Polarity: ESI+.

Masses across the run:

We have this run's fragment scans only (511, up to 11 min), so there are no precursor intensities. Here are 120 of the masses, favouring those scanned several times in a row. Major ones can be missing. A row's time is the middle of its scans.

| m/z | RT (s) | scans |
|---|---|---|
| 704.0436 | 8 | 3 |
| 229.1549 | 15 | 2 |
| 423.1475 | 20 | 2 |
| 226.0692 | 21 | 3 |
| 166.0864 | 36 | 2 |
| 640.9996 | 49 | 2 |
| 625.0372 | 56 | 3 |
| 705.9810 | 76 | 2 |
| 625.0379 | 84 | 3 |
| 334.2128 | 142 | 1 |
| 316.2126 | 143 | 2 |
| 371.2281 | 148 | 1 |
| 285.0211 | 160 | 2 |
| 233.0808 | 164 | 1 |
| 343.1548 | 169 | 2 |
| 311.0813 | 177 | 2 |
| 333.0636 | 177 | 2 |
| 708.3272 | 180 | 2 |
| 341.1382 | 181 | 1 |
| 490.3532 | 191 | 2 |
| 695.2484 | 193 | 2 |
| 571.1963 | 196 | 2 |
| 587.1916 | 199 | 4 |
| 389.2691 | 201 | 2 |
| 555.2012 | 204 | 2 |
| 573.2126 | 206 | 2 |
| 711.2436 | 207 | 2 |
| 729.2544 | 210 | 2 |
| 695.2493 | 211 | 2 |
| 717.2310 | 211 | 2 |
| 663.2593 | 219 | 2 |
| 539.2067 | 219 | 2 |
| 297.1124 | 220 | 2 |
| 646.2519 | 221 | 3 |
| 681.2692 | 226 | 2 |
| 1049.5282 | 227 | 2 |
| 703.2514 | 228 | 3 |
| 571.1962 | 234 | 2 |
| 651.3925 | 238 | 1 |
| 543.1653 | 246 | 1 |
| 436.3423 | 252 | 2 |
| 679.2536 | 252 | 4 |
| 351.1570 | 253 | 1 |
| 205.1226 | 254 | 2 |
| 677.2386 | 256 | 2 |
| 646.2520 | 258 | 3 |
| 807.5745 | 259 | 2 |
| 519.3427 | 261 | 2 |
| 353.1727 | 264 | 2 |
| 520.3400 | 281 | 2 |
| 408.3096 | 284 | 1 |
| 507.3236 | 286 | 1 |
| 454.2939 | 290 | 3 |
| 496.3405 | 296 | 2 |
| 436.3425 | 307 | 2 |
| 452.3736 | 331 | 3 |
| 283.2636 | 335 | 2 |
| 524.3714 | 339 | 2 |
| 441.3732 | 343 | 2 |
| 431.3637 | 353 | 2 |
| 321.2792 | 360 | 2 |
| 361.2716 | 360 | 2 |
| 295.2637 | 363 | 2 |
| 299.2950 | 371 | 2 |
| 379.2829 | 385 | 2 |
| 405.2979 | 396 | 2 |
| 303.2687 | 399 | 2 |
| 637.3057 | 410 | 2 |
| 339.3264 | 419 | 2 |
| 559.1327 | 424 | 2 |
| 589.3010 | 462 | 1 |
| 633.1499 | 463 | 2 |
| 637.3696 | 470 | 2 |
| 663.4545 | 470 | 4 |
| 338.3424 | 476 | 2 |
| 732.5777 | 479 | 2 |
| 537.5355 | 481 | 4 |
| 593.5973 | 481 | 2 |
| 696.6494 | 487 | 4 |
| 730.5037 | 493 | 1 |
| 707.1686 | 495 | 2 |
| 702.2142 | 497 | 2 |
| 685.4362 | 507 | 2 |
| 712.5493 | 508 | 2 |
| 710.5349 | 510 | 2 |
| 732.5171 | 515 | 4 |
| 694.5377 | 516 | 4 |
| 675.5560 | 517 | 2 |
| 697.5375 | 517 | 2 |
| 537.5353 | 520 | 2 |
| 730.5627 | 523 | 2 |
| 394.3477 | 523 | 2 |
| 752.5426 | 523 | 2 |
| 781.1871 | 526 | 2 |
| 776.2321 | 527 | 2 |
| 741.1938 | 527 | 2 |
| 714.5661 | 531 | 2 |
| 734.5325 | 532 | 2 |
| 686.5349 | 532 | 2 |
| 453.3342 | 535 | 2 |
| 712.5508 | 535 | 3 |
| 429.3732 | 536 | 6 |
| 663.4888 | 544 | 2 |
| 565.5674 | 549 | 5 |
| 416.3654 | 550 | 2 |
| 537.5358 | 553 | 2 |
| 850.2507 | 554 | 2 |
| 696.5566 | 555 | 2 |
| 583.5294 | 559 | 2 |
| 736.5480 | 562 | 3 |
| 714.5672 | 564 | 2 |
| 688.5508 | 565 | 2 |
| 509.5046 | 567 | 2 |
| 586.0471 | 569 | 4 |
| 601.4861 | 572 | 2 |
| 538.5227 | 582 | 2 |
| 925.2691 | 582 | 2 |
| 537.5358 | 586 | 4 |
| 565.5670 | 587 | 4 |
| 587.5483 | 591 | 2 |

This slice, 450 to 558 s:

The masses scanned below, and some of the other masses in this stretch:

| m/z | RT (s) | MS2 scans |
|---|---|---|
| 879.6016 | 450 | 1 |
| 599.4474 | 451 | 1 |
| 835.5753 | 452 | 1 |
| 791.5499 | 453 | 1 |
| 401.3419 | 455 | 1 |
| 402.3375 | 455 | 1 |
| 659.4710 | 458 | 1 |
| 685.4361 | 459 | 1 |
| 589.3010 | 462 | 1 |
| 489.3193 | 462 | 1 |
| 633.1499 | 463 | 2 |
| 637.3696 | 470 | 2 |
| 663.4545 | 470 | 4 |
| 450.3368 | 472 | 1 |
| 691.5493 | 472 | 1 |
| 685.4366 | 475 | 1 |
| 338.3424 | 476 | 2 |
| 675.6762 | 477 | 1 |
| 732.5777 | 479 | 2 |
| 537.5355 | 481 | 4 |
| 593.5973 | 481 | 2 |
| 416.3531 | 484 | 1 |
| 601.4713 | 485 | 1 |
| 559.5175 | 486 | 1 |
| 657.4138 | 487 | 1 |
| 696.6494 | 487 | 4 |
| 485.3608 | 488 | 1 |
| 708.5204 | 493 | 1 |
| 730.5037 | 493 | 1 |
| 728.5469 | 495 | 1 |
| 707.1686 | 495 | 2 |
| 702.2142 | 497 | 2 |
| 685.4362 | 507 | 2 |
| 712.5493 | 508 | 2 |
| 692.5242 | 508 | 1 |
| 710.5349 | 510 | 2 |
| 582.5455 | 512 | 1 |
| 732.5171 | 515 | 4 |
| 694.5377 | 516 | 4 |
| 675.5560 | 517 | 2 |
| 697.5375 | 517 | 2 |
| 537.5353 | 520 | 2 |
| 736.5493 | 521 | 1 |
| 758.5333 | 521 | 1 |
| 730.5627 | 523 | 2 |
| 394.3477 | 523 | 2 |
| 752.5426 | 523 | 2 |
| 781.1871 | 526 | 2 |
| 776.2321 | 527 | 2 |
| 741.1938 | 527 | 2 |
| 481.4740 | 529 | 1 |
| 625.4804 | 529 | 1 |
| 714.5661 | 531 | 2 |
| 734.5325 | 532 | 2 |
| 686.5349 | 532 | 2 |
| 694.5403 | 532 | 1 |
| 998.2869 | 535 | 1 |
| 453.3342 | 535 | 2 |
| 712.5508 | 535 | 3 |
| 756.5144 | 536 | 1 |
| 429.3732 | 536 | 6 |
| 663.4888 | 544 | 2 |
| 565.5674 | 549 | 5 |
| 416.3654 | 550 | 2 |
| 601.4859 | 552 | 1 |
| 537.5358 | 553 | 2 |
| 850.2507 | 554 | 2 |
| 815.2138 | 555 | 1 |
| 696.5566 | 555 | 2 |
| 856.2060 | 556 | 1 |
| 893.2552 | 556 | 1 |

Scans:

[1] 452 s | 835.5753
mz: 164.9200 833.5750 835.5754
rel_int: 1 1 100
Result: The ion is C42H84NaO14+. This ion alone may not settle the call.

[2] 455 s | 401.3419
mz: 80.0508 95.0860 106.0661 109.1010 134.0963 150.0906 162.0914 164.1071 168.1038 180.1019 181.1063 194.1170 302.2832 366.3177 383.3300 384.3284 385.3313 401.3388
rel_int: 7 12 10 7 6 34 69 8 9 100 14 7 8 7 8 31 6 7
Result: Tentative composition C27H45O2+. Some main peaks are unassigned, so the spectrum may be mixed.

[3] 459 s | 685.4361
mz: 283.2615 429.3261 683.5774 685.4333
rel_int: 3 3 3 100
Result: The ion is C42H63NaO4P+. This ion alone may not settle the call.

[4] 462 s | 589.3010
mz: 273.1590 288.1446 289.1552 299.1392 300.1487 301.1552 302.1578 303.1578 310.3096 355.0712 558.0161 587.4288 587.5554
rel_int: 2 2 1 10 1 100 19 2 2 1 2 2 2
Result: Ion C33H41N4O6+, likely [M+H]+ of C33H40N4O6; structure open.
Peak assignments:
- 299.1392 = C17H19N2O3+
- 301.1552 = C17H21N2O3+
Structure candidates for C33H40N4O6 [M+H]+, most likely first:
- CCC1=C(C)C(=Cc2[nH]c(Cc3[nH]c(C=C4NC(=O)C(CC)=C4C)c(C)c3CCC(=O)O)c(CCC(=O)O)c2C)NC1=O: 0.25
- CCC1=C(C)C(=Cc2[nH]c(Cc3[nH]c(C=C4NC(=O)C(C)=C4CC)c(C)c3CCC(=O)O)c(CCC(=O)O)c2C)NC1=O: 0.20
- CCC1=C(C)C(=O)N=C1Cc1[nH]c(Cc2[nH]c(CC3=NC(=O)C(C)=C3CC)c(C)c2CCC(=O)O)c(CCC(=O)O)c1C: 0.06
- CCC1=C(C)C(=O)NC1=Cc1[nH]c(Cc2[nH]c(CC3=NC(=O)C(C)=C3CC)c(CCC(=O)O)c2C)c(C)c1CCC(=O)O: 0.04
- other: 0.45

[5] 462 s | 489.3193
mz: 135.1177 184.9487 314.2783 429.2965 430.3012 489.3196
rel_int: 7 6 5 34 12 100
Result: Tentative composition C27H46NaO6+.

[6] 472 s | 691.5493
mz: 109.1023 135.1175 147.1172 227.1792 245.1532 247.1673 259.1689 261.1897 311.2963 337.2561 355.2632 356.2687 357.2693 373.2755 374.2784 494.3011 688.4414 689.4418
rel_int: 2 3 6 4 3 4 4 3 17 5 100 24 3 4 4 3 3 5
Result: Ion C42H75O7+, likely [M+H]+ of C42H74O7; structure open.
Peak assignments:
- 147.1172 = C11H15+
- 355.2632 = C24H35O2+
Structure candidates for C42H74O7 [M+H]+, most likely first:
- CCCCCCC(O)CCCCCCCCCCC(=O)OC1CCC2(C)C(C1)CC(O)C1C2CC(O)C2(C)C(C(C)CCC(=O)O)CCC12 (in silico): 0.17
- CCCCCCC(CCCCCCCCCCC(=O)O)OC(=O)CCC(C)C1CCC2C3C(O)CC4CC(O)CCC4(C)C3CC(O)C12C (in silico): 0.04
- other: 0.79

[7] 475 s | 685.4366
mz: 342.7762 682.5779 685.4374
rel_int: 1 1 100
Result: The ion is C42H63NaO4P+. This ion alone may not settle the call.

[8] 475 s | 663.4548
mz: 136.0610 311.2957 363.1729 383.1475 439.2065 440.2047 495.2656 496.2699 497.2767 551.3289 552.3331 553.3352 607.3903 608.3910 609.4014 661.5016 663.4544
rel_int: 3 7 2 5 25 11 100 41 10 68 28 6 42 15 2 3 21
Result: C42H63O4P, seen as [M+H]+. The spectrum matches Tris(2,4-di-tert-butylphenyl)phosphate, CC(C)(C)c1ccc(OP(=O)(Oc2ccc(C(C)(C)C)cc2C(C)(C)C)Oc2ccc(C(C)(C)C)cc2C(C)(C)C)c(C(C)(C)C)c1 (MSI level 2).
Peak assignments:
- 495.2656 = C30H40O4P+
- 551.3289 = C34H48O4P+
- 607.3903 = C38H56O4P+ loss of C4H8
- 663.4544 = C42H64O4P+ precursor

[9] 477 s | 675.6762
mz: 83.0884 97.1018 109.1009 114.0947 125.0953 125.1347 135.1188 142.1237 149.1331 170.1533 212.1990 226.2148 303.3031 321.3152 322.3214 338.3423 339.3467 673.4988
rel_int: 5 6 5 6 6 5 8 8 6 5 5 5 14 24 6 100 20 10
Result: A weak lead: FA 22:1 amide, C22H43NO, [2M+H]+. This ion alone may not settle the call.
Peak assignments:
- 97.1018 = C7H13+
- 109.1009 = C8H13+
- 142.1237 = C8H16NO+
- 149.1331 = C11H17+
- 170.1533 = C10H20NO+
- 321.3152 = C22H41O+
- 338.3423 = C22H44NO+

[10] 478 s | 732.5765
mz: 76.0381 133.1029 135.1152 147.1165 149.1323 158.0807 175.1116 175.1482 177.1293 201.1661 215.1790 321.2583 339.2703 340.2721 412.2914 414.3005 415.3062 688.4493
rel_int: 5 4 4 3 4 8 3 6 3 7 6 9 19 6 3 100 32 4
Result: Ion C44H78NO7+, likely [M+H]+ of C44H77NO7; structure open.
Peak assignments:
- 158.0807 = C7H12NO3+
- 175.1482 = C13H19+
- 215.1790 = C16H23+
- 321.2583 = C24H33+
- 414.3005 = C26H40NO3+
Structure candidates for C44H77NO7 [M+H]+, most likely first:
- CCCCCCC(O)CCCCCCCCCCC(=O)OC1CCC2(C)C(CCC3C2CC(O)C2(C)C(C(C)CCC(=O)NCC(=O)O)CCC32)C1 (in silico): 0.22
- other: 0.78

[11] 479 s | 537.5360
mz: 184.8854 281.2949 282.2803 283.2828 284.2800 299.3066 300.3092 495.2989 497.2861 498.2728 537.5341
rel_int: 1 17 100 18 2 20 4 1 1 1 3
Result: [M+H]+ of C34H68N2O2; a weak lead is N-[2-(hexadecanoylamino)ethyl]hexadecanamide, CCCCCCCCCCCCCCCC(=O)NCCNC(=O)CCCCCCCCCCCCCCC or something close to it. Class: Fatty Acyls.
Peak assignments:
- 281.2949 = C18H37N2+
- 282.2803 = C18H36NO+
- 299.3066 = C18H39N2O+
- 537.5341 = C34H69N2O2+ precursor

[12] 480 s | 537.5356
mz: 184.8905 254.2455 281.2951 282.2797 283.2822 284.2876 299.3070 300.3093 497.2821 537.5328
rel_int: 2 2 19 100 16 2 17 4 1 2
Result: [M+H]+ of C34H68N2O2; a weak lead is N-[2-(hexadecanoylamino)ethyl]hexadecanamide, CCCCCCCCCCCCCCCC(=O)NCCNC(=O)CCCCCCCCCCCCCCC or something close to it.
Peak assignments:
- 281.2951 = C18H37N2+
- 282.2797 = C18H36NO+
- 299.3070 = C18H39N2O+
- 537.5328 = C34H69N2O2+ precursor

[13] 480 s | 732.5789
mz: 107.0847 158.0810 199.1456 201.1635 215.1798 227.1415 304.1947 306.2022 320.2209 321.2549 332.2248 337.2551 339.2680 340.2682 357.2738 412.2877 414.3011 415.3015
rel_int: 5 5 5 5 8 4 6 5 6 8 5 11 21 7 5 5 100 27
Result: Ion C44H78NO7+, likely [M+H]+ of C44H77NO7; structure open. A better scan would help confirm this.
Peak assignments:
- 107.0847 = C8H11+
- 158.0810 = C7H12NO3+
- 201.1635 = C15H21+
- 215.1798 = C16H23+
- 339.2680 = C24H35O+
- 414.3011 = C26H40NO3+
Structure candidates for C44H77NO7 [M+H]+, most likely first:
- CCCCCCC(O)CCCCCCCCCCC(=O)OC1CCC2(C)C(CCC3C2CC(O)C2(C)C(C(C)CCC(=O)NCC(=O)O)CCC32)C1 (in silico): 0.13
- CCCCCCCCCCCCCCCC(O)CC(=O)OC1CCC2(C)C(CCC3C2CC(O)C2(C)C(C(C)CCC(=O)NCC(=O)O)CCC32)C1 (in silico): 0.03
- other: 0.84

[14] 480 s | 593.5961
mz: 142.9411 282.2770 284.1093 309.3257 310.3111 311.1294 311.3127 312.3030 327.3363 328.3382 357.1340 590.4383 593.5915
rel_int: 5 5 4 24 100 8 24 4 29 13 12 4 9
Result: Tentative composition C38H77N2O2+. A better scan would help confirm this.

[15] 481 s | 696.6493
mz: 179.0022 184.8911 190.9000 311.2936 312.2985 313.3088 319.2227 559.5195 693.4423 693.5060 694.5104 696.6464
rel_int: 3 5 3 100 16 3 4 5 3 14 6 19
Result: Tentative composition C43H86NO5+. A better scan would help confirm this.

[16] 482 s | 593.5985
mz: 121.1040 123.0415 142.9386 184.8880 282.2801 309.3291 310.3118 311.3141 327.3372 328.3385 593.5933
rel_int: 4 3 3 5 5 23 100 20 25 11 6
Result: [M+H]+ of C38H76N2O2; a weak lead is CCCCCCCCCCCCCCCCCC(=O)NCCNC(=O)CCCCCCCCCCCCCCCCC or something close to it. A better scan would help confirm this.
Peak assignments:
- 282.2801 = C18H36NO+
- 310.3118 = C20H40NO+
- 327.3372 = C20H43N2O+
- 593.5933 = C38H77N2O2+ precursor

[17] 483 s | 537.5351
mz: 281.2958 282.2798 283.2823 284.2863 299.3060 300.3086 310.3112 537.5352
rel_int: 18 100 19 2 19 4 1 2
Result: [M+H]+ of C34H68N2O2; a weak lead is N-[2-(hexadecanoylamino)ethyl]hexadecanamide, CCCCCCCCCCCCCCCC(=O)NCCNC(=O)CCCCCCCCCCCCCCC or something close to it. Class: Fatty Acyls.
Peak assignments:
- 281.2958 = C18H37N2+
- 282.2798 = C18H36NO+
- 299.3060 = C18H39N2O+
- 537.5352 = C34H69N2O2+ precursor

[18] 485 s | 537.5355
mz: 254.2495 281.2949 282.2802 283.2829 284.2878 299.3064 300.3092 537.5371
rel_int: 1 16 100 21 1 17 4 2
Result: [M+H]+ of C34H68N2O2; a weak lead is N-[2-(hexadecanoylamino)ethyl]hexadecanamide, CCCCCCCCCCCCCCCC(=O)NCCNC(=O)CCCCCCCCCCCCCCC or something close to it. Class: Fatty Acyls.
Peak assignments:
- 281.2949 = C18H37N2+
- 282.2802 = C18H36NO+
- 299.3064 = C18H39N2O+
- 537.5371 = C34H69N2O2+ precursor

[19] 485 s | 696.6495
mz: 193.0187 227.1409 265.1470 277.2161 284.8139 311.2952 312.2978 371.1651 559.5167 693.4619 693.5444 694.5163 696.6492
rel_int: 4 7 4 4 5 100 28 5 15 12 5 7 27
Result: Tentative composition C43H86NO5+. A better scan would help confirm this.
Peak assignments:
- 277.2161 = C18H29O2+
- 311.2952 = C20H39O2+
- 696.6492 = C43H86NO5+ precursor
Structure candidates for C43H86NO5 [M]+, most likely first:
- 2-hydroxyethyl-methyl-bis(2-octadecanoyloxyethyl)azanium, CCCCCCCCCCCCCCCCCC(=O)OCC[N+](C)(CCO)CCOC(=O)CCCCCCCCCCCCCCCCC: 0.22
- other: 0.78

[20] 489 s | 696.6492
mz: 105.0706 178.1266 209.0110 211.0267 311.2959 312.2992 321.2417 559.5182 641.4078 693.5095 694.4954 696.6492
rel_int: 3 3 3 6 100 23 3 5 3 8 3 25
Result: Tentative composition C43H86NO5+. A better scan would help confirm this.
Peak assignments:
- 311.2959 = C20H39O2+
- 696.6492 = C43H86NO5+ precursor
Structure candidates for C43H86NO5 [M]+, most likely first:
- 2-hydroxyethyl-methyl-bis(2-octadecanoyloxyethyl)azanium, CCCCCCCCCCCCCCCCCC(=O)OCC[N+](C)(CCO)CCOC(=O)CCCCCCCCCCCCCCCCC: 0.25
- other: 0.75

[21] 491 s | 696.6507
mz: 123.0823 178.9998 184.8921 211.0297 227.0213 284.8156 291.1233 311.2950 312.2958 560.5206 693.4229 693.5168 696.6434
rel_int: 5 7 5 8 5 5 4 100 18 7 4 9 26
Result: Tentative composition C43H86NO5+. A better scan would help confirm this.
Peak assignments:
- 311.2950 = C20H39O2+
- 696.6434 = C43H86NO5+ precursor
Structure candidates for C43H86NO5 [M]+, most likely first:
- 2-hydroxyethyl-methyl-bis(2-octadecanoyloxyethyl)azanium, CCCCCCCCCCCCCCCCCC(=O)OCC[N+](C)(CCO)CCOC(=O)CCCCCCCCCCCCCCCCC: 0.25
- other: 0.75

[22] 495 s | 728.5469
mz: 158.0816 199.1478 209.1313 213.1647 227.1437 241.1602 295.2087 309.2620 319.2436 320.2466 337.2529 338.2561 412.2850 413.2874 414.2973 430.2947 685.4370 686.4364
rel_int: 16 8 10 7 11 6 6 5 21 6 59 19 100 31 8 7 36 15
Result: [M+H]+ of C44H73NO7; a weak lead is CCCCCC=CCC=CCCCCCCCC(=O)OC1CCC2(C)C(C1)CC(O)C1C2CC(O)C2(C)C(C(C)CCC(=O)NCC(=O)O)CCC12 or something close to it. Class: Steroids and steroid derivatives.
Peak assignments:
- 158.0816 = C7H12NO3+
- 199.1478 = C15H19+
- 213.1647 = C16H21+
- 227.1437 = C16H19O+
- 337.2529 = C24H33O+
- 412.2850 = C26H38NO3+
- 430.2947 = C26H40NO4+

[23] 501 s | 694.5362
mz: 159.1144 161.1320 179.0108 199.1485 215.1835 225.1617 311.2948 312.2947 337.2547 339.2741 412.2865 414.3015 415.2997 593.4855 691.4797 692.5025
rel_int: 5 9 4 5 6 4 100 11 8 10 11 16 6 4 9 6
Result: Tentative composition C42H73NNaO5+. This ion alone may not settle the call.
Peak assignments:
- 161.1320 = C12H17+
- 199.1485 = C15H19+
- 311.2948 = C20H39O2+
- 412.2865 = C26H38NO3+
- 414.3015 = C26H40NO3+

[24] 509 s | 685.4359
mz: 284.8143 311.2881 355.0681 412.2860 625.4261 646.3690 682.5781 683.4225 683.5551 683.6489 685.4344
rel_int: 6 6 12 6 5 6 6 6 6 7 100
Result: Tentative composition C42H63NaO4P+. This ion alone may not settle the call.

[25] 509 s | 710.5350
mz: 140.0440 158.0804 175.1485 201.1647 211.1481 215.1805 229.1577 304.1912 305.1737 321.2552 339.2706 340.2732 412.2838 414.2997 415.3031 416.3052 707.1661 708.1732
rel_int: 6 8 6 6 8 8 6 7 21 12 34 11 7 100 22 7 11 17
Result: The ion is C44H72NO6+. A better scan would help confirm this.

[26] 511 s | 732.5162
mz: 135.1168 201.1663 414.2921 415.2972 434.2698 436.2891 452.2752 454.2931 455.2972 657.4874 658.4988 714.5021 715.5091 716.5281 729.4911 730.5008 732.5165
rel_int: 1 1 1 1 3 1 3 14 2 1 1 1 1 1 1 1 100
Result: A weak lead: PS 33:0, C39H76NO10P, [M+H-H2O]+. A better scan would help confirm this.
Peak assignments:
- 135.1168 = C10H15+
- 415.2972 = C23H44O4P+
- 454.2931 = C21H45NO7P+
- 657.4874 = C37H70O7P+ loss of C2H5NO2
- 732.5165 = C39H75NO9P+ precursor

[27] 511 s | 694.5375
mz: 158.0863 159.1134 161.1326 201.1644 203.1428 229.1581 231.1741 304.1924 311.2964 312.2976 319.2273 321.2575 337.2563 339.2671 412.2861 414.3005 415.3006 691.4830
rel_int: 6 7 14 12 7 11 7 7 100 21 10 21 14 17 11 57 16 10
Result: Low-mass fragments fit 161.1326 C12H17+, 159.1134 C7H15N2O2+.

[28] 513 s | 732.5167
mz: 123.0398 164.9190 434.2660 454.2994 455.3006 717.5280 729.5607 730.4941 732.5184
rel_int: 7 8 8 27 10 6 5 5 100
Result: Tentative composition C39H75NO9P+. A better scan would help confirm this.

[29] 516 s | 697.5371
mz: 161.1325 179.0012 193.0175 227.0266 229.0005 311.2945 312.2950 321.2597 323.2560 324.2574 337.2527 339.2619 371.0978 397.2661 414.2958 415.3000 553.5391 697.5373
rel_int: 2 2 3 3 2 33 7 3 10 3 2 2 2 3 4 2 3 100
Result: Tentative composition C42H74NaO6+.
Peak assignments:
- 161.1325 = C12H17+
- 311.2945 = C20H39O2+
- 323.2560 = C18H36NaO3+
- 337.2527 = C24H33O+
- 697.5373 = C42H74NaO6+ precursor
Structure candidates for C42H74O6 [M+Na]+, most likely first:
- CCCCCCC(O)CCCCCCCCCCC(=O)OC1CCC2(C)C(CCC3C2CC(O)C2(C)C(C(C)CCC(=O)O)CCC32)C1 (in silico): 0.10
- other: 0.90

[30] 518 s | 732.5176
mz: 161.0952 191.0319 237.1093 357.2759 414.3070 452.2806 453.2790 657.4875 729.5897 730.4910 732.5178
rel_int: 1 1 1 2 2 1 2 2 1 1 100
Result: Tentative composition C39H75NO9P+. A better scan would help confirm this.

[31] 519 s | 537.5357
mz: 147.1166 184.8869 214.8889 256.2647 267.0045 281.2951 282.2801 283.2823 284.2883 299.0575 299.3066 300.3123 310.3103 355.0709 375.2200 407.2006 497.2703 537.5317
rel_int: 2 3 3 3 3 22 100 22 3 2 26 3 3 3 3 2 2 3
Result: [M+H]+ of C34H68N2O2; a weak lead is N-[2-(hexadecanoylamino)ethyl]hexadecanamide, CCCCCCCCCCCCCCCC(=O)NCCNC(=O)CCCCCCCCCCCCCCC or something close to it.
Peak assignments:
- 281.2951 = C18H37N2+
- 282.2801 = C18H36NO+
- 299.3066 = C18H39N2O+
- 537.5317 = C34H69N2O2+ precursor

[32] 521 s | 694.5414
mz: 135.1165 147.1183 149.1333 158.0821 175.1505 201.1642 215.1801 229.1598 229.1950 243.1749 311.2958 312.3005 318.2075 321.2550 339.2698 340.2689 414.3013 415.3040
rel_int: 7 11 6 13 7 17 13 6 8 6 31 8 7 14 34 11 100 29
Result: [M+H-H2O]+ of C44H73NO6; a weak lead is CCCCCC=CCC=CCCCCCCCC(=O)OC1CCC2(C)C(CCC3C2CC(O)C2(C)C(C(C)CCC(=O)NCC(=O)O)CCC32)C1 or something close to it.
Peak assignments:
- 135.1165 = C10H15+
- 149.1333 = C11H17+
- 158.0821 = C7H12NO3+
- 201.1642 = C15H21+
- 215.1801 = C16H23+
- 229.1598 = C16H21O+
- 229.1950 = C17H25+
- 243.1749 = C17H23O+
- 311.2958 = C20H39O2+
- 318.2075 = C19H28NO3+
- 339.2698 = C24H35O+
- 414.3013 = C26H40NO3+

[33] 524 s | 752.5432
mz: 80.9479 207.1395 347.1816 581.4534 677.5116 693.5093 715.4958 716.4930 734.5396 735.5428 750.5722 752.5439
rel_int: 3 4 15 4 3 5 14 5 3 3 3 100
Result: The ion is C44H75NNaO7+. This ion alone may not settle the call.

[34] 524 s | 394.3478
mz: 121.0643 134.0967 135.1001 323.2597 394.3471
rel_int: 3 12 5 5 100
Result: [M+H]+ of C28H43N; best candidate, uncertain: DODPA, CC(C)(C)CC(C)(C)c1ccc(Nc2ccc(C(C)(C)CC(C)(C)C)cc2)cc1.

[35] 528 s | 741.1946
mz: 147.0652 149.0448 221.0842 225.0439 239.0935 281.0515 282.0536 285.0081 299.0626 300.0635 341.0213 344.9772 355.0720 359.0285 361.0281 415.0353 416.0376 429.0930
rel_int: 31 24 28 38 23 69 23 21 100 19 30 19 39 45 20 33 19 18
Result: Low-mass fragments fit 149.0448 C5H9O5+, 147.0652 C6H11O4+.

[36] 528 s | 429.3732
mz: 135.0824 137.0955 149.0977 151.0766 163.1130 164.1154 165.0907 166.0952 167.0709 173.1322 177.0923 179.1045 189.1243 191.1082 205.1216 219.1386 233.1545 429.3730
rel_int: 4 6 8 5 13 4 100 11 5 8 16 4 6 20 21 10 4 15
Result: The ion is C29H49O2+. A better scan would help confirm this.
Peak assignments:
- 137.0955 = C9H13O+
- 165.0907 = C10H13O2+
- 173.1322 = C13H17+
- 205.1216 = C13H17O2+
- 219.1386 = C14H19O2+
- 429.3730 = C29H49O2+ precursor

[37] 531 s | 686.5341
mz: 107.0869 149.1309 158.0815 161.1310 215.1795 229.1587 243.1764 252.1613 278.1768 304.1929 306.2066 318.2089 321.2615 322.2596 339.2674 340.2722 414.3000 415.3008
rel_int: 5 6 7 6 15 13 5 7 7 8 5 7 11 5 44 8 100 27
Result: Ion C42H72NO6+, likely [M+H]+ of C42H71NO6; structure open.
Peak assignments:
- 158.0815 = C7H12NO3+
- 215.1795 = C16H23+
- 229.1587 = C16H21O+
- 306.2066 = C18H28NO3+
- 322.2596 = C16H36NO5+
- 414.3000 = C26H40NO3+
Structure candidates for C42H71NO6 [M+H]+, most likely first:
- CCCCCCC=CCCCCCCCC(=O)OC1CCC2(C)C(CCC3C2CC(O)C2(C)C(C(C)CCC(=O)NCC(=O)O)CCC32)C1: 0.48
- CCCCCCC=CCCCCCCCC(=O)OC1CCC2(C)C(C1)CC(O)C1C2CCC2(C)C(C(C)CCC(=O)NCC(=O)O)CCC12 (in silico): 0.04
- other: 0.48

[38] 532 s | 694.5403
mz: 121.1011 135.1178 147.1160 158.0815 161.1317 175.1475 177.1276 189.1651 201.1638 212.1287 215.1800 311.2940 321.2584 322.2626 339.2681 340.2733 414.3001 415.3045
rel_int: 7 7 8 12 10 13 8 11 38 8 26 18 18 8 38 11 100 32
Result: [M+H-H2O]+ of C44H73NO6; a weak lead is CCCCCC=CCC=CCCCCCCCC(=O)OC1CCC2(C)C(CCC3C2CC(O)C2(C)C(C(C)CCC(=O)NCC(=O)O)CCC32)C1 or something close to it.
Peak assignments:
- 121.1011 = C9H13+
- 135.1178 = C10H15+
- 158.0815 = C7H12NO3+
- 175.1475 = C13H19+
- 177.1276 = C12H17O+
- 201.1638 = C15H21+
- 212.1287 = C11H18NO3+
- 215.1800 = C16H23+
- 311.2940 = C20H39O2+
- 321.2584 = C24H33+
- 339.2681 = C24H35O+
- 414.3001 = C26H40NO3+

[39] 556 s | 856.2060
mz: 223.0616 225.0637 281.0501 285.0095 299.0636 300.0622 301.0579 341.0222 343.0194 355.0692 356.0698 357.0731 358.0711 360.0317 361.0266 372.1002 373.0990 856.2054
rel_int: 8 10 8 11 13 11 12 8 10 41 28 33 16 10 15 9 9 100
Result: Unassigned.

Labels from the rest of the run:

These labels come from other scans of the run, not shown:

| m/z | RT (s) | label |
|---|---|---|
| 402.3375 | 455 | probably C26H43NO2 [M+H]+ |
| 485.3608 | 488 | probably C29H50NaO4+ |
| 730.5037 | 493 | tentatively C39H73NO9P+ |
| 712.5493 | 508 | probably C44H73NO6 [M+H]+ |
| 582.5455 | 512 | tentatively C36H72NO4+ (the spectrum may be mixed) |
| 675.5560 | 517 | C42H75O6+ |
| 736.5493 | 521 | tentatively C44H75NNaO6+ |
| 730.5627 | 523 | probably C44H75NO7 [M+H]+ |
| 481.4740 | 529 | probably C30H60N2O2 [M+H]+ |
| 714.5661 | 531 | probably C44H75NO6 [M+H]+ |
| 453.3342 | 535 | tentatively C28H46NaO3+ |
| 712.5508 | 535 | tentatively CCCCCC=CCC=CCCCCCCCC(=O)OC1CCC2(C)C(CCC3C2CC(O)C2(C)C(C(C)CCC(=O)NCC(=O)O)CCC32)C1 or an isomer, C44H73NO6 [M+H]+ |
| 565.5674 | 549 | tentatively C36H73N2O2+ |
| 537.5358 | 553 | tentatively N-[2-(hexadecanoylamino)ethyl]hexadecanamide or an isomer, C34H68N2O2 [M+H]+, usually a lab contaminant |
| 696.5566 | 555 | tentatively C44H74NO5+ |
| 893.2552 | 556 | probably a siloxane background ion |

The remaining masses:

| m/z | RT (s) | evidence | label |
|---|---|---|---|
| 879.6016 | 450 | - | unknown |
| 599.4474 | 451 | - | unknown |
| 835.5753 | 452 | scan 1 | probably C42H84NaO14+ |
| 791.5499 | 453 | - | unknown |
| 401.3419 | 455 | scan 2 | tentatively C27H45O2+ (the spectrum may be mixed) |
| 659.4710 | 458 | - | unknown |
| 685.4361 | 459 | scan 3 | probably C42H63NaO4P+ |
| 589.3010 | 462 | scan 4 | probably C33H40N4O6 [M+H]+ |
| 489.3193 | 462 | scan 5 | tentatively C27H46NaO6+ |
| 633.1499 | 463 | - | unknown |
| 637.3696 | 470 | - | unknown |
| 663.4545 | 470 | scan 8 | putatively Tris(2,4-di-tert-butylphenyl)phosphate, C42H63O4P [M+H]+, usually a lab contaminant |
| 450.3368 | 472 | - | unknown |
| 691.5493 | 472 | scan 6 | probably C42H74O7 [M+H]+ |
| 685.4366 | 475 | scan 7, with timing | probably [M+Na]+ of the molecule that gives 663.4545 (putatively Tris(2,4-di-tert-butylphenyl)phosphate), usually a lab contaminant |
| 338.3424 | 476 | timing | probably [M+H]+ of the molecule that gives 675.6762 (tentatively FA 22:1 amide), usually a lab contaminant |
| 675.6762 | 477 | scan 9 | tentatively FA 22:1 amide, C22H43NO [2M+H]+, usually a lab contaminant |
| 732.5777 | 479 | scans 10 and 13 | probably C44H77NO7 [M+H]+ |
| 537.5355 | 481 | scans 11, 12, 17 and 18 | tentatively N-[2-(hexadecanoylamino)ethyl]hexadecanamide or an isomer, C34H68N2O2 [M+H]+, usually a lab contaminant |
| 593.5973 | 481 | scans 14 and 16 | tentatively CCCCCCCCCCCCCCCCCC(=O)NCCNC(=O)CCCCCCCCCCCCCCCCC or an isomer, C38H76N2O2 [M+H]+, usually a lab contaminant |
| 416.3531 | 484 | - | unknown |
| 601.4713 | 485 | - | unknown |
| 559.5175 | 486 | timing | probably [M+Na]+ of the molecule that gives 537.5355 (tentatively N-[2-(hexadecanoylamino)ethyl]hexadecanamide or an isomer), usually a lab contaminant |
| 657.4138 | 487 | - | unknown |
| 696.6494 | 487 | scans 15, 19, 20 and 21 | tentatively C43H86NO5+ |
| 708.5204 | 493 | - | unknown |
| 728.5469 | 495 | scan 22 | tentatively CCCCCC=CCC=CCCCCCCCC(=O)OC1CCC2(C)C(C1)CC(O)C1C2CC(O)C2(C)C(C(C)CCC(=O)NCC(=O)O)CCC12 or an isomer, C44H73NO7 [M+H]+ |
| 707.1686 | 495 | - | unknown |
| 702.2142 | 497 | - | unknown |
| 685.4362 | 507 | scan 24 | tentatively C42H63NaO4P+ |
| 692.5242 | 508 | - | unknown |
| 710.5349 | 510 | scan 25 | probably C44H72NO6+ |
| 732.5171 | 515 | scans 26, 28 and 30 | tentatively PS 33:0, C39H76NO10P [M+H-H2O]+ |
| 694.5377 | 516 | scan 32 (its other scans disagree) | tentatively CCCCCC=CCC=CCCCCCCCC(=O)OC1CCC2(C)C(CCC3C2CC(O)C2(C)C(C(C)CCC(=O)NCC(=O)O)CCC32)C1 or an isomer, C44H73NO6 [M+H-H2O]+ |
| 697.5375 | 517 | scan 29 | tentatively C42H74NaO6+ |
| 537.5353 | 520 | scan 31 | tentatively N-[2-(hexadecanoylamino)ethyl]hexadecanamide or an isomer, C34H68N2O2 [M+H]+, usually a lab contaminant |
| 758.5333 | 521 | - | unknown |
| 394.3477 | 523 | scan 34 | tentatively DODPA, C28H43N [M+H]+, usually a lab contaminant |
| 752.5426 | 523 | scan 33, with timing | probably [M+Na]+ of the molecule that gives 730.5627 (C44H75NO7) |
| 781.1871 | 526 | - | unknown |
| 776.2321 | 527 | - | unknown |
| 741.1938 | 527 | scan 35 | unknown |
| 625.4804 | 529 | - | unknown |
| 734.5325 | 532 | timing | probably [M+Na]+ of the molecule that gives 712.5508 (C44H73NO6) |
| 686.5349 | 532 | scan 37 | probably C42H71NO6 [M+H]+ |
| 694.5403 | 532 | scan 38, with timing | probably [M+H-H2O]+ of the molecule that gives 712.5508 (C44H73NO6) |
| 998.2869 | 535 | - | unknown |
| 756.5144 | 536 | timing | probably [M+2Na-H]+ of the molecule that gives 712.5508 (C44H73NO6) |
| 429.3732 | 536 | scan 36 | probably C29H49O2+ |
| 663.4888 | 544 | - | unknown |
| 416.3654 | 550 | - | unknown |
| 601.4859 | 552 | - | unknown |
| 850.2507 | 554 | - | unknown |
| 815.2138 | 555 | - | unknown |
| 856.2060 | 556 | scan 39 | unknown |

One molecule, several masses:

- At 470 s, 2 masses probably come from one molecule, putatively Tris(2,4-di-tert-butylphenyl)phosphate (C42H63O4P), usually a lab contaminant: 663.4545 [M+H]+ and 685.4366 [M+Na]+.
- At 477 s, 2 masses probably come from one molecule, tentatively FA 22:1 amide (C22H43NO), usually a lab contaminant: 675.6762 [2M+H]+ and 338.3424 [M+H]+.
- At 481 s, 2 masses probably come from one molecule, tentatively N-[2-(hexadecanoylamino)ethyl]hexadecanamide or an isomer (C34H68N2O2), usually a lab contaminant: 537.5355 [M+H]+ and 559.5175 [M+Na]+.
- At 523 s, 2 masses probably come from one molecule, C44H75NO7: 730.5627 [M+H]+ and 752.5426 [M+Na]+.
- At 535 s, 4 masses probably come from one molecule, tentatively CCCCCC=CCC=CCCCCCCCC(=O)OC1CCC2(C)C(CCC3C2CC(O)C2(C)C(C(C)CCC(=O)NCC(=O)O)CCC32)C1 or an isomer (C44H73NO6): 712.5508 [M+H]+, 734.5325 [M+Na]+, 694.5403 [M+H-H2O]+ and 756.5144 [M+2Na-H]+.